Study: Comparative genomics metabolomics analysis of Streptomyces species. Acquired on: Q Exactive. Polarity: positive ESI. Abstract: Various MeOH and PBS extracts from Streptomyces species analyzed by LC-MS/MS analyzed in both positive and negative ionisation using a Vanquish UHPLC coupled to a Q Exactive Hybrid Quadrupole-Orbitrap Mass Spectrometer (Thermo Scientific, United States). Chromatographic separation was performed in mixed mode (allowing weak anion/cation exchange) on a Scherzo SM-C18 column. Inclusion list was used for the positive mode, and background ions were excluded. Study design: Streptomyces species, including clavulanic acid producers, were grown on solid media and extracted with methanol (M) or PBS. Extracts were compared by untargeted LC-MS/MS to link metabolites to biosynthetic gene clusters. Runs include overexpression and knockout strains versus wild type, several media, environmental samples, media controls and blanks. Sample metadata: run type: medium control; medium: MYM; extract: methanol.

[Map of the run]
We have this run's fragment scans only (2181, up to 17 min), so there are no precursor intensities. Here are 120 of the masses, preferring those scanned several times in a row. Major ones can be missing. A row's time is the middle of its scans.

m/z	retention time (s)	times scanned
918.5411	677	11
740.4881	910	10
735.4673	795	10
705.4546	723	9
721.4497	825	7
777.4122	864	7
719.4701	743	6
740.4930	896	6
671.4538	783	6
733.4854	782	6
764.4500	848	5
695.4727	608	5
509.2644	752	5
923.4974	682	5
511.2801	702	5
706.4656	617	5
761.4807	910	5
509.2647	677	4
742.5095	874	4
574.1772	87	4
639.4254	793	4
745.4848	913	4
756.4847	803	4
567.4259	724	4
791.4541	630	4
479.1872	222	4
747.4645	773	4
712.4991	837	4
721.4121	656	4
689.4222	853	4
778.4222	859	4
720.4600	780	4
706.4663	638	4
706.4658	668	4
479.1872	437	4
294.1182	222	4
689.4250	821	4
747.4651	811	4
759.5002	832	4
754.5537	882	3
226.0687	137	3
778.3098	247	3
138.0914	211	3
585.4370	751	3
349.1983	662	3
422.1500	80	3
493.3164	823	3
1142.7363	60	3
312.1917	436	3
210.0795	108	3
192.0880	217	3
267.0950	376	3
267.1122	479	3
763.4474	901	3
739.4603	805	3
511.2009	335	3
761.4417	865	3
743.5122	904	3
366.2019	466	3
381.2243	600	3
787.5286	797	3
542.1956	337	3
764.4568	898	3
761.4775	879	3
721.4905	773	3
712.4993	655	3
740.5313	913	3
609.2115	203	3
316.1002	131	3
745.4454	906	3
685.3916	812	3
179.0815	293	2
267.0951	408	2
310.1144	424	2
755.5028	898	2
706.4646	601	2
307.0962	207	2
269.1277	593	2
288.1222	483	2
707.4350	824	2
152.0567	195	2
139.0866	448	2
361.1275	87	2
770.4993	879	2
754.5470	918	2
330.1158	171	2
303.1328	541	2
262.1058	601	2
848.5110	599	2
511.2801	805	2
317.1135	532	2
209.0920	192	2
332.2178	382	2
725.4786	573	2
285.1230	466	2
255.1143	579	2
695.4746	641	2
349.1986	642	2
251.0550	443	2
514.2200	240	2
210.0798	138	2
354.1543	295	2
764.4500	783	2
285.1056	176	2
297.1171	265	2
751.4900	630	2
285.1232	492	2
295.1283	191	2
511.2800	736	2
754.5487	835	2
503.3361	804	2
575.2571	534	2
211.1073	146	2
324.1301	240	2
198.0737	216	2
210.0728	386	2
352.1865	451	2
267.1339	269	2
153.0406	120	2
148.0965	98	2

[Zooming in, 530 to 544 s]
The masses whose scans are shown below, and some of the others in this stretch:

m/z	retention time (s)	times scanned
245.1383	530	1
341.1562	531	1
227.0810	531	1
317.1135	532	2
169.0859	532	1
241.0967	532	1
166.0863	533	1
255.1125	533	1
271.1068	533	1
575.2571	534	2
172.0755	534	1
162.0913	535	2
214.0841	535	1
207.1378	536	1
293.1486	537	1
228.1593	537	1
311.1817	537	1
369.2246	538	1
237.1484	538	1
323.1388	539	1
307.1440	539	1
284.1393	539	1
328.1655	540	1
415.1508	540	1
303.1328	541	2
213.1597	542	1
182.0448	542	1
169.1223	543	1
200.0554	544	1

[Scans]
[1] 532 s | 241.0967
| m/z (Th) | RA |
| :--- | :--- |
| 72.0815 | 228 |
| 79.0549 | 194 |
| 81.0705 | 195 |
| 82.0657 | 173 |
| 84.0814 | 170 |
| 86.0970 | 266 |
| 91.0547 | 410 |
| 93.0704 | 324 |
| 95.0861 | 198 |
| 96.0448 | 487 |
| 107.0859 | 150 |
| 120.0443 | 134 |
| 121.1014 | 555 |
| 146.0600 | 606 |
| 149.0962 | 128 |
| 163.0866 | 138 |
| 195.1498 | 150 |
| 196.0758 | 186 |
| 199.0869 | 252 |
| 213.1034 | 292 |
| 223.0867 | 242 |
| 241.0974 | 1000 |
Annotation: Level 4: C14H12N2O2 | [M+H]+.
Fragment ions: 79.0549 C6H7+; 81.0705 C6H9+; 82.0657 C5H8N+; 91.0547 C7H7+; 93.0704 C7H9+; 96.0448 C5H6NO+; 120.0443 C7H6NO+; 146.0600 C9H8NO+; 196.0758 C13H10NO+; 199.0869 C12H11N2O+; 213.1034 C13H13N2O+; 223.0867 C14H11N2O+; 241.0974 C14H13N2O2+ (precursor)

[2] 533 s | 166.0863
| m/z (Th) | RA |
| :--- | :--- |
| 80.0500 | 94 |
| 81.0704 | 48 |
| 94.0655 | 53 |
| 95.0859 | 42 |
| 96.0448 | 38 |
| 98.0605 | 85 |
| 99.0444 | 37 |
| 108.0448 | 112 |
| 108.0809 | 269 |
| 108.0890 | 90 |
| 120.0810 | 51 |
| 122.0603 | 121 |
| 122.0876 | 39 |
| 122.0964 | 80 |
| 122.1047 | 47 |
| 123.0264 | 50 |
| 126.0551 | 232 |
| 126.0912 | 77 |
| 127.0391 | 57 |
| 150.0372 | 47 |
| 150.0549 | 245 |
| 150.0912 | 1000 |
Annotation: Composition C9H12NO2+; not identified further.

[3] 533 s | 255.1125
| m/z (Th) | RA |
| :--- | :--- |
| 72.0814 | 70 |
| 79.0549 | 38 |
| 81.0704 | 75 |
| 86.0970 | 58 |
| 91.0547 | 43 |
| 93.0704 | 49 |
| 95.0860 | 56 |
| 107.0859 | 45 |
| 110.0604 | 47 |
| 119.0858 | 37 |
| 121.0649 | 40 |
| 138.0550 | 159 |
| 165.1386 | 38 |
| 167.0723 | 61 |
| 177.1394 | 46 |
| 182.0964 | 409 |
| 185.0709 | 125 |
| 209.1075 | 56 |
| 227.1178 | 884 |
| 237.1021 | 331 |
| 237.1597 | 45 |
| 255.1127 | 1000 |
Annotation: C15H15N2O2+; most likely C15H14N2O2 as [M+H]+. No structure assigned.
Chance of each structure for C15H14N2O2 [M+H]+: 0.26 1-propan-2-yl-9H-pyrido[3,4-b]indole-3-carboxylic acid, CC(C)c1nc(C(=O)O)cc2c1[nH]c1ccccc12; 0.04 1-propyl-9H-pyrido[3,4-b]indole-3-carboxylic acid, CCCc1nc(C(=O)O)cc2c1[nH]c1ccccc12; 0.70 none of these
Fragment ions: 79.0549 C6H7+; 81.0704 C6H9+; 91.0547 C7H7+; 93.0704 C7H9+; 95.0860 C7H11+; 107.0859 C8H11+; 110.0604 C6H8NO+; 119.0858 C9H11+; 121.0649 C8H9O+; 138.0550 C7H8NO2+; 182.0964 C13H12N+; 185.0709 C11H9N2O+; 209.1075 C14H13N2+; 227.1178 C14H15N2O+; 237.1021 C15H13N2O+; 255.1127 C15H15N2O2+ (precursor)

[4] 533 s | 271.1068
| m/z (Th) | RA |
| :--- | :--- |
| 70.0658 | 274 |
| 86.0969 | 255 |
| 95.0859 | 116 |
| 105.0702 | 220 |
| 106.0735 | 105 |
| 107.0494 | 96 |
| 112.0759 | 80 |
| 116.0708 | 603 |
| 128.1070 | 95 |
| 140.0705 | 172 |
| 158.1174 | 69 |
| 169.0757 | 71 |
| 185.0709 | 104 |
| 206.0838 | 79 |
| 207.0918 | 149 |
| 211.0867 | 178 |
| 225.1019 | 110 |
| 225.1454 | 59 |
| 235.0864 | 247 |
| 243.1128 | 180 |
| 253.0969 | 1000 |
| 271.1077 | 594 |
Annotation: Tentative composition C15H15N2O3+.
Fragment ions: 70.0658 C4H8N+; 95.0859 C7H11+; 105.0702 C8H9+; 107.0494 C7H7O+; 112.0759 C6H10NO+; 116.0708 C5H10NO2+; 140.0705 C7H10NO2+; 169.0757 C11H9N2+; 185.0709 C11H9N2O+; 207.0918 C14H11N2+; 211.0867 C13H11N2O+; 225.1019 C14H13N2O+; 235.0864 C15H11N2O+; 243.1128 C14H15N2O2+; 253.0969 C15H13N2O2+; 271.1077 C15H15N2O3+ (precursor)

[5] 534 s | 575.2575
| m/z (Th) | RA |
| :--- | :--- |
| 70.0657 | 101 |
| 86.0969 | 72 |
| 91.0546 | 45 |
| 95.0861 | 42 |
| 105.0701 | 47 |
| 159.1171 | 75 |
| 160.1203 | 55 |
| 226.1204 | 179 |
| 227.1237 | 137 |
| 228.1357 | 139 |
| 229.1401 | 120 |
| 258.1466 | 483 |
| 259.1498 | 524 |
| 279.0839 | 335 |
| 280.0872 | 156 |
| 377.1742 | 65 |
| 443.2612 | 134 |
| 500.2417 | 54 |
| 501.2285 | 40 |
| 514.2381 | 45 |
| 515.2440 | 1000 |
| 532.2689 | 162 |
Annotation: By mass alone: 159.1171 C12H15+, 86.0969 C5H12N+, 70.0657 C4H8N+.

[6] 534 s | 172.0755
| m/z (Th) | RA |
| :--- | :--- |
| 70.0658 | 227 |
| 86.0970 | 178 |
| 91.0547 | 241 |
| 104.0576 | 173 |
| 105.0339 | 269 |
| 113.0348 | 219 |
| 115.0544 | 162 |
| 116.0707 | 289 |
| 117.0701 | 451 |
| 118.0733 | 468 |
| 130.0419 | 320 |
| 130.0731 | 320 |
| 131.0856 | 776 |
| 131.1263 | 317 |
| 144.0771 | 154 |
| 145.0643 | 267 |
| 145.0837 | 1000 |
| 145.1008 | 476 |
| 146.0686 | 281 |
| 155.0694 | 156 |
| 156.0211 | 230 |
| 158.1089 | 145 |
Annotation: Tentative composition C11H10NO+. This ion alone may not settle the call. Much of the strong signal is not assigned to this ion.

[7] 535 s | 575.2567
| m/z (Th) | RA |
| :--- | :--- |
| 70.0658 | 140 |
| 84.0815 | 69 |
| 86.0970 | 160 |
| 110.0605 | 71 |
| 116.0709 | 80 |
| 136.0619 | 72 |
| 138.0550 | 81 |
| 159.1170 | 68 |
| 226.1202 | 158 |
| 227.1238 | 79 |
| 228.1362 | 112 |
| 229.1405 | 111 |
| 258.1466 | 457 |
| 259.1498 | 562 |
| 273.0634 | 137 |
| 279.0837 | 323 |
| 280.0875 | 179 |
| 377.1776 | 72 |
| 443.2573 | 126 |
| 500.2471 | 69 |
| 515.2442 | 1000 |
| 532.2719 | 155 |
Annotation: By mass alone: 159.1170 C12H15+, 138.0550 C7H8NO2+, 136.0619 C5H6N5+, 116.0709 C5H10NO2+, 110.0605 C6H8NO+, 86.0970 C5H12N+.

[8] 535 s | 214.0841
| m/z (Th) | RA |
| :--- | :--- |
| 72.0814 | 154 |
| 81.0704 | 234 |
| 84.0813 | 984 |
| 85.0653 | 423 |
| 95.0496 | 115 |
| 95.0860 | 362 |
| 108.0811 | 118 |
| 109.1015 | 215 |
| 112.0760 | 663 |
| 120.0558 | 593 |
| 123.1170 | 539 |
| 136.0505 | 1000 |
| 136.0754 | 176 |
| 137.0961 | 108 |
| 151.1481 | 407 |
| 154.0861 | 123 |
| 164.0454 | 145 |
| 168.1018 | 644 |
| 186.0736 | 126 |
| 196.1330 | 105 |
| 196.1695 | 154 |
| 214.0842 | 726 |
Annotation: Tentative composition C11H13NNaO2+. This ion alone may not settle the call.
Fragment ions: 72.0814 C4H10N+; 81.0704 C6H9+; 84.0813 C5H10N+; 85.0653 C5H9O+; 95.0496 C6H7O+; 95.0860 C7H11+; 108.0811 C7H10N+; 109.1015 C8H13+; 112.0760 C6H10NO+; 136.0754 C8H10NO+; 137.0961 C9H13O+; 154.0861 C8H12NO2+; 214.0842 C11H13NNaO2+ (precursor)

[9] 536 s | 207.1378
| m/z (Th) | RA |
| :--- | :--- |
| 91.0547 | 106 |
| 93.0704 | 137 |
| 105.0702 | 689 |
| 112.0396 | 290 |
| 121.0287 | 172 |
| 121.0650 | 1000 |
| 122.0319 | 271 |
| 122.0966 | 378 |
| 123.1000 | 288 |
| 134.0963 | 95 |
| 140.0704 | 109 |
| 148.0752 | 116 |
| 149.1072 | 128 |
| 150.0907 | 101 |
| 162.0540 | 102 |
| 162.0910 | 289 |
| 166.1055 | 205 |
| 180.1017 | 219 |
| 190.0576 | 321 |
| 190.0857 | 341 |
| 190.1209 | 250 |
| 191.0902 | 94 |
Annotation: C13H19O2+; most likely C13H18O2 as [M+H]+. No structure assigned. Much of the strong signal is not assigned to this ion.

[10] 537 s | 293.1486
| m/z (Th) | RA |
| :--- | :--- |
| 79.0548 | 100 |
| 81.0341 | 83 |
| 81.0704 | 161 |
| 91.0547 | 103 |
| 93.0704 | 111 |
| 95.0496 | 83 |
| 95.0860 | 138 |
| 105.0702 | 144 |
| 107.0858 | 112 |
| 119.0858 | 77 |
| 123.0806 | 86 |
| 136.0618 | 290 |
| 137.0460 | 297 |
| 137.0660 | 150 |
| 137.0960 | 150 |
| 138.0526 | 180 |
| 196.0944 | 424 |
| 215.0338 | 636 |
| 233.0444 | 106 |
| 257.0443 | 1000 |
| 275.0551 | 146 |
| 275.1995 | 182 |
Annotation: By mass alone: 137.0960 C9H13O+, 136.0618 C5H6N5+, 123.0806 C8H11O+, 119.0858 C9H11+, 107.0858 C8H11+, 105.0702 C8H9+, 95.0860 C7H11+, 95.0496 C6H7O+, 93.0704 C7H9+, 91.0547 C7H7+, 81.0704 C6H9+, 81.0341 C5H5O+, 79.0548 C6H7+.

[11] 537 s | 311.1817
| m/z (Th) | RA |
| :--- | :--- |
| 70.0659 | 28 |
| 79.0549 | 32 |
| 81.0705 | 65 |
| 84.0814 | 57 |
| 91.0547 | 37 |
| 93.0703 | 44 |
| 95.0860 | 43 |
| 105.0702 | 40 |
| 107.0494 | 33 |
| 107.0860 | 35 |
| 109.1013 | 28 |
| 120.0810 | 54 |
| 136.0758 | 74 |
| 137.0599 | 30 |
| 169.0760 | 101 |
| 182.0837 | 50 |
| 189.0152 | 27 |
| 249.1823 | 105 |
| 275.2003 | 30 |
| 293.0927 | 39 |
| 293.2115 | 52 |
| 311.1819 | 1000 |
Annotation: By mass alone: 109.1013 C8H13+, 107.0860 C8H11+, 107.0494 C7H7O+, 105.0702 C8H9+, 95.0860 C7H11+, 93.0703 C7H9+, 91.0547 C7H7+, 84.0814 C5H10N+, 81.0705 C6H9+.

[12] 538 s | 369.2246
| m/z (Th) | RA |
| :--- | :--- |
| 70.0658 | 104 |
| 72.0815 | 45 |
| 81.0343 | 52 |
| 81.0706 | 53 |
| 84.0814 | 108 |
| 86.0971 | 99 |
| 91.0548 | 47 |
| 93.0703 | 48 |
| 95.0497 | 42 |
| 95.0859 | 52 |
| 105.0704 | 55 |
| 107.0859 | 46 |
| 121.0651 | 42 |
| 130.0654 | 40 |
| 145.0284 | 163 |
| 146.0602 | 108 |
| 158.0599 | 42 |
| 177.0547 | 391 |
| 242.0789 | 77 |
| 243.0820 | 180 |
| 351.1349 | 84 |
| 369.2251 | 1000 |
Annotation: By mass alone: 158.0599 C10H8NO+, 130.0654 C9H8N+, 121.0651 C8H9O+, 107.0859 C8H11+, 105.0704 C8H9+, 95.0859 C7H11+, 95.0497 C6H7O+, 93.0703 C7H9+, 91.0548 C7H7+, 86.0971 C5H12N+, 84.0814 C5H10N+.

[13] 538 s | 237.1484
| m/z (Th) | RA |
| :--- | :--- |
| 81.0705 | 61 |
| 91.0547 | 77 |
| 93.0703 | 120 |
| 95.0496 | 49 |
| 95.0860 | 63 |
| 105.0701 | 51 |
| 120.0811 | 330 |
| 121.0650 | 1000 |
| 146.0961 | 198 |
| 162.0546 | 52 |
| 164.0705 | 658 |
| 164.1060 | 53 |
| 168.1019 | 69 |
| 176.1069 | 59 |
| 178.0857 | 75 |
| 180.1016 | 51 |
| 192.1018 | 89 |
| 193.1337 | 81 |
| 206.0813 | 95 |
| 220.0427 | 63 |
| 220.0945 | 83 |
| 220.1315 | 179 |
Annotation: By mass alone: 121.0650 C8H9O+, 105.0701 C8H9+, 95.0860 C7H11+, 93.0703 C7H9+, 91.0547 C7H7+, 81.0705 C6H9+.

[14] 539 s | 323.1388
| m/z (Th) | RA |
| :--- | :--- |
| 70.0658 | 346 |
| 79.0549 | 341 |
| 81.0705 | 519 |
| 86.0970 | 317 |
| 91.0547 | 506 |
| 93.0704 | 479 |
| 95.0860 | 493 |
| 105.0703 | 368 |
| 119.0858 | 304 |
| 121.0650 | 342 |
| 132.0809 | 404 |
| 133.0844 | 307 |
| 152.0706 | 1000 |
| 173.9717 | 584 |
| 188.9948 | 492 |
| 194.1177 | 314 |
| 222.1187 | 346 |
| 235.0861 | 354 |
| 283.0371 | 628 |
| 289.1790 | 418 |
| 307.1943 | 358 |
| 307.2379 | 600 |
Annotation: By mass alone: 152.0706 C8H10NO2+, 132.0809 C9H10N+, 121.0650 C8H9O+, 119.0858 C9H11+, 105.0703 C8H9+, 95.0860 C7H11+, 93.0704 C7H9+, 91.0547 C7H7+, 86.0970 C5H12N+, 81.0705 C6H9+.

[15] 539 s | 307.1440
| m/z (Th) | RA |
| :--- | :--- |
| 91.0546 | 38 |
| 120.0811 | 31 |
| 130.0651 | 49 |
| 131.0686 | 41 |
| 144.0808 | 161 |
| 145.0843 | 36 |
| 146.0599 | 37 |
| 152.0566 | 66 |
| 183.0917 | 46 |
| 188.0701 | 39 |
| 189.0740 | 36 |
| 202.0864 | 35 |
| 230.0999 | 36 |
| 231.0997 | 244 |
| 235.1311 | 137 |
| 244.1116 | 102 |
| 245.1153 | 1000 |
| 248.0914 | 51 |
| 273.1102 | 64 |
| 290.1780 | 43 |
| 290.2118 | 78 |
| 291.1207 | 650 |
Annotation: Composition C19H19N2O2+; not identified further. A better scan would help confirm this. Much of the strong signal is not assigned to this ion.

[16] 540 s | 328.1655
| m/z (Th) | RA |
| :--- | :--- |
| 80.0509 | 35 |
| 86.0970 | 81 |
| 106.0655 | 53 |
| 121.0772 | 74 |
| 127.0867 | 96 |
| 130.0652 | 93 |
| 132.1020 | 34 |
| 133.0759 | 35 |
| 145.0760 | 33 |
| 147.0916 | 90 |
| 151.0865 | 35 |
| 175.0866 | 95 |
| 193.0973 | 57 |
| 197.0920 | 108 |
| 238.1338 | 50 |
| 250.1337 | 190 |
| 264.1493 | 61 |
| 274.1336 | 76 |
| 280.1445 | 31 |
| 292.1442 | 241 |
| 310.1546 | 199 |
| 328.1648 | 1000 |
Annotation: C18H22N3O3+; most likely C18H21N3O3 as [M+H]+. No structure assigned.
Fragment ions: 86.0970 C5H12N+; 106.0655 C7H8N+; 121.0772 C7H9N2+; 127.0867 C6H11N2O+; 130.0652 C9H8N+; 132.1020 C6H14NO2+; 133.0759 C8H9N2+; 145.0760 C9H9N2+; 147.0916 C9H11N2+; 151.0865 C8H11N2O+; 175.0866 C10H11N2O+; 193.0973 C10H13N2O2+; 197.0920 C9H13N2O3+; 238.1338 C15H16N3+; 250.1337 C16H16N3+; 264.1493 C17H18N3+; 274.1336 C18H16N3+; 280.1445 C17H18N3O+; 292.1442 C18H18N3O+; 310.1546 C18H20N3O2+; 328.1648 C18H22N3O3+ (precursor)

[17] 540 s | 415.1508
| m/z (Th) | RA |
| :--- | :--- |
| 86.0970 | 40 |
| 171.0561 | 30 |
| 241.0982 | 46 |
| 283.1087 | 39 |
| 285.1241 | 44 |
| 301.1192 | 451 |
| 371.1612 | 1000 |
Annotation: Mass differences fit CO2 to 371.1612.

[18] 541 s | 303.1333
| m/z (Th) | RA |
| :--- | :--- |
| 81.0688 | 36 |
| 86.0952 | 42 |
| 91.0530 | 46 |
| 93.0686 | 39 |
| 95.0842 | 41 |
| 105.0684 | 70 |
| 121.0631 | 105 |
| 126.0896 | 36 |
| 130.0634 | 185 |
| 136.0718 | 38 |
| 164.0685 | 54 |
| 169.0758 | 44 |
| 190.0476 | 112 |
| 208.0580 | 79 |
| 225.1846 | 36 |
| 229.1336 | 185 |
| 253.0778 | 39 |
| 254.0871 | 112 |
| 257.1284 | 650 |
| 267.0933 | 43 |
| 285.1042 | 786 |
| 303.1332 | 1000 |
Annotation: Tentative composition C16H19N2O4+. A better scan would help confirm this.

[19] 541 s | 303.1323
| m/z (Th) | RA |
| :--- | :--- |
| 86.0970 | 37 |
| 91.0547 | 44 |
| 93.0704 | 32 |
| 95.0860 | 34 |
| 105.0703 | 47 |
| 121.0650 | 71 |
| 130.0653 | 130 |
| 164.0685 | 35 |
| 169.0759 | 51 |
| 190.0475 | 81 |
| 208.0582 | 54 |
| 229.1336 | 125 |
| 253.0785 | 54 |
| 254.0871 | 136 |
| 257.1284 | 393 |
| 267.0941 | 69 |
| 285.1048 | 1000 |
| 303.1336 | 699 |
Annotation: Mass differences fit CH2O2 to 257.1284. By mass alone: 130.0653 C9H8N+, 121.0650 C8H9O+.

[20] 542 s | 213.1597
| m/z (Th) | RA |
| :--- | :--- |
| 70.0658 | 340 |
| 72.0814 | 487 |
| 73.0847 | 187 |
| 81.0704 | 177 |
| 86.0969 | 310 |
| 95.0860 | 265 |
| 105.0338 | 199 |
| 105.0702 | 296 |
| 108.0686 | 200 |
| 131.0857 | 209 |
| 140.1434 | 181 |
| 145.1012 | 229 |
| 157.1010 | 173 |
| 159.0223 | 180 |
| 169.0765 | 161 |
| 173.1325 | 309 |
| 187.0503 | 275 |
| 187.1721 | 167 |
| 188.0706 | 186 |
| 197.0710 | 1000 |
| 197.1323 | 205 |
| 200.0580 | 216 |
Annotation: Tentative composition C11H21N2O2+. Much of the strong signal is not assigned to this ion.

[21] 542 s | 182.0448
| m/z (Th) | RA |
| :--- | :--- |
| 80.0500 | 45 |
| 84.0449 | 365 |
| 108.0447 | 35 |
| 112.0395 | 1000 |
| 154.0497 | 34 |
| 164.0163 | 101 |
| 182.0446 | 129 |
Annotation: Composition C8H8NO4+; not identified further.
Fragment ions: 80.0500 C5H6N+; 84.0449 C4H6NO+; 112.0395 C5H6NO2+; 182.0446 C8H8NO4+ (precursor)

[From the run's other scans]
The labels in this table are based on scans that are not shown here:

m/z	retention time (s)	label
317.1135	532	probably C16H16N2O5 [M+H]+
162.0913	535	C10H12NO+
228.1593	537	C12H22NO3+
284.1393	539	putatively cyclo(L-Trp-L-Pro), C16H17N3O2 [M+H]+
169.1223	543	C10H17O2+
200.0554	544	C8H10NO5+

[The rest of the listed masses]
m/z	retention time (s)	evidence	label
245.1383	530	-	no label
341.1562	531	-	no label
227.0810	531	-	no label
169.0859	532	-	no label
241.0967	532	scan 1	probably C14H12N2O2 [M+H]+
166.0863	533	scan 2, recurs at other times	probably C9H12NO2+ (perhaps background, or a peak's tail)
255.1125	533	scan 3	probably C15H14N2O2 [M+H]+
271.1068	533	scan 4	tentatively C15H15N2O3+
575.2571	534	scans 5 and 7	no label
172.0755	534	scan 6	tentatively C11H10NO+ (the spectrum may be mixed)
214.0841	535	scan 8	tentatively C11H13NNaO2+
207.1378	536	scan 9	probably C13H18O2 [M+H]+ (the spectrum may be mixed)
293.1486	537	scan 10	no label
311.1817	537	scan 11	no label
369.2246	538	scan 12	no label
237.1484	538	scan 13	no label
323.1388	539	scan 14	no label
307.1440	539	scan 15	probably C19H19N2O2+ (the spectrum may be mixed)
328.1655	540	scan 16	probably C18H21N3O3 [M+H]+
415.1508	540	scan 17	no label
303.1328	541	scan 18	tentatively C16H19N2O4+
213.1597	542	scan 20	tentatively C11H21N2O2+ (the spectrum may be mixed)
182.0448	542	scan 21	C8H8NO4+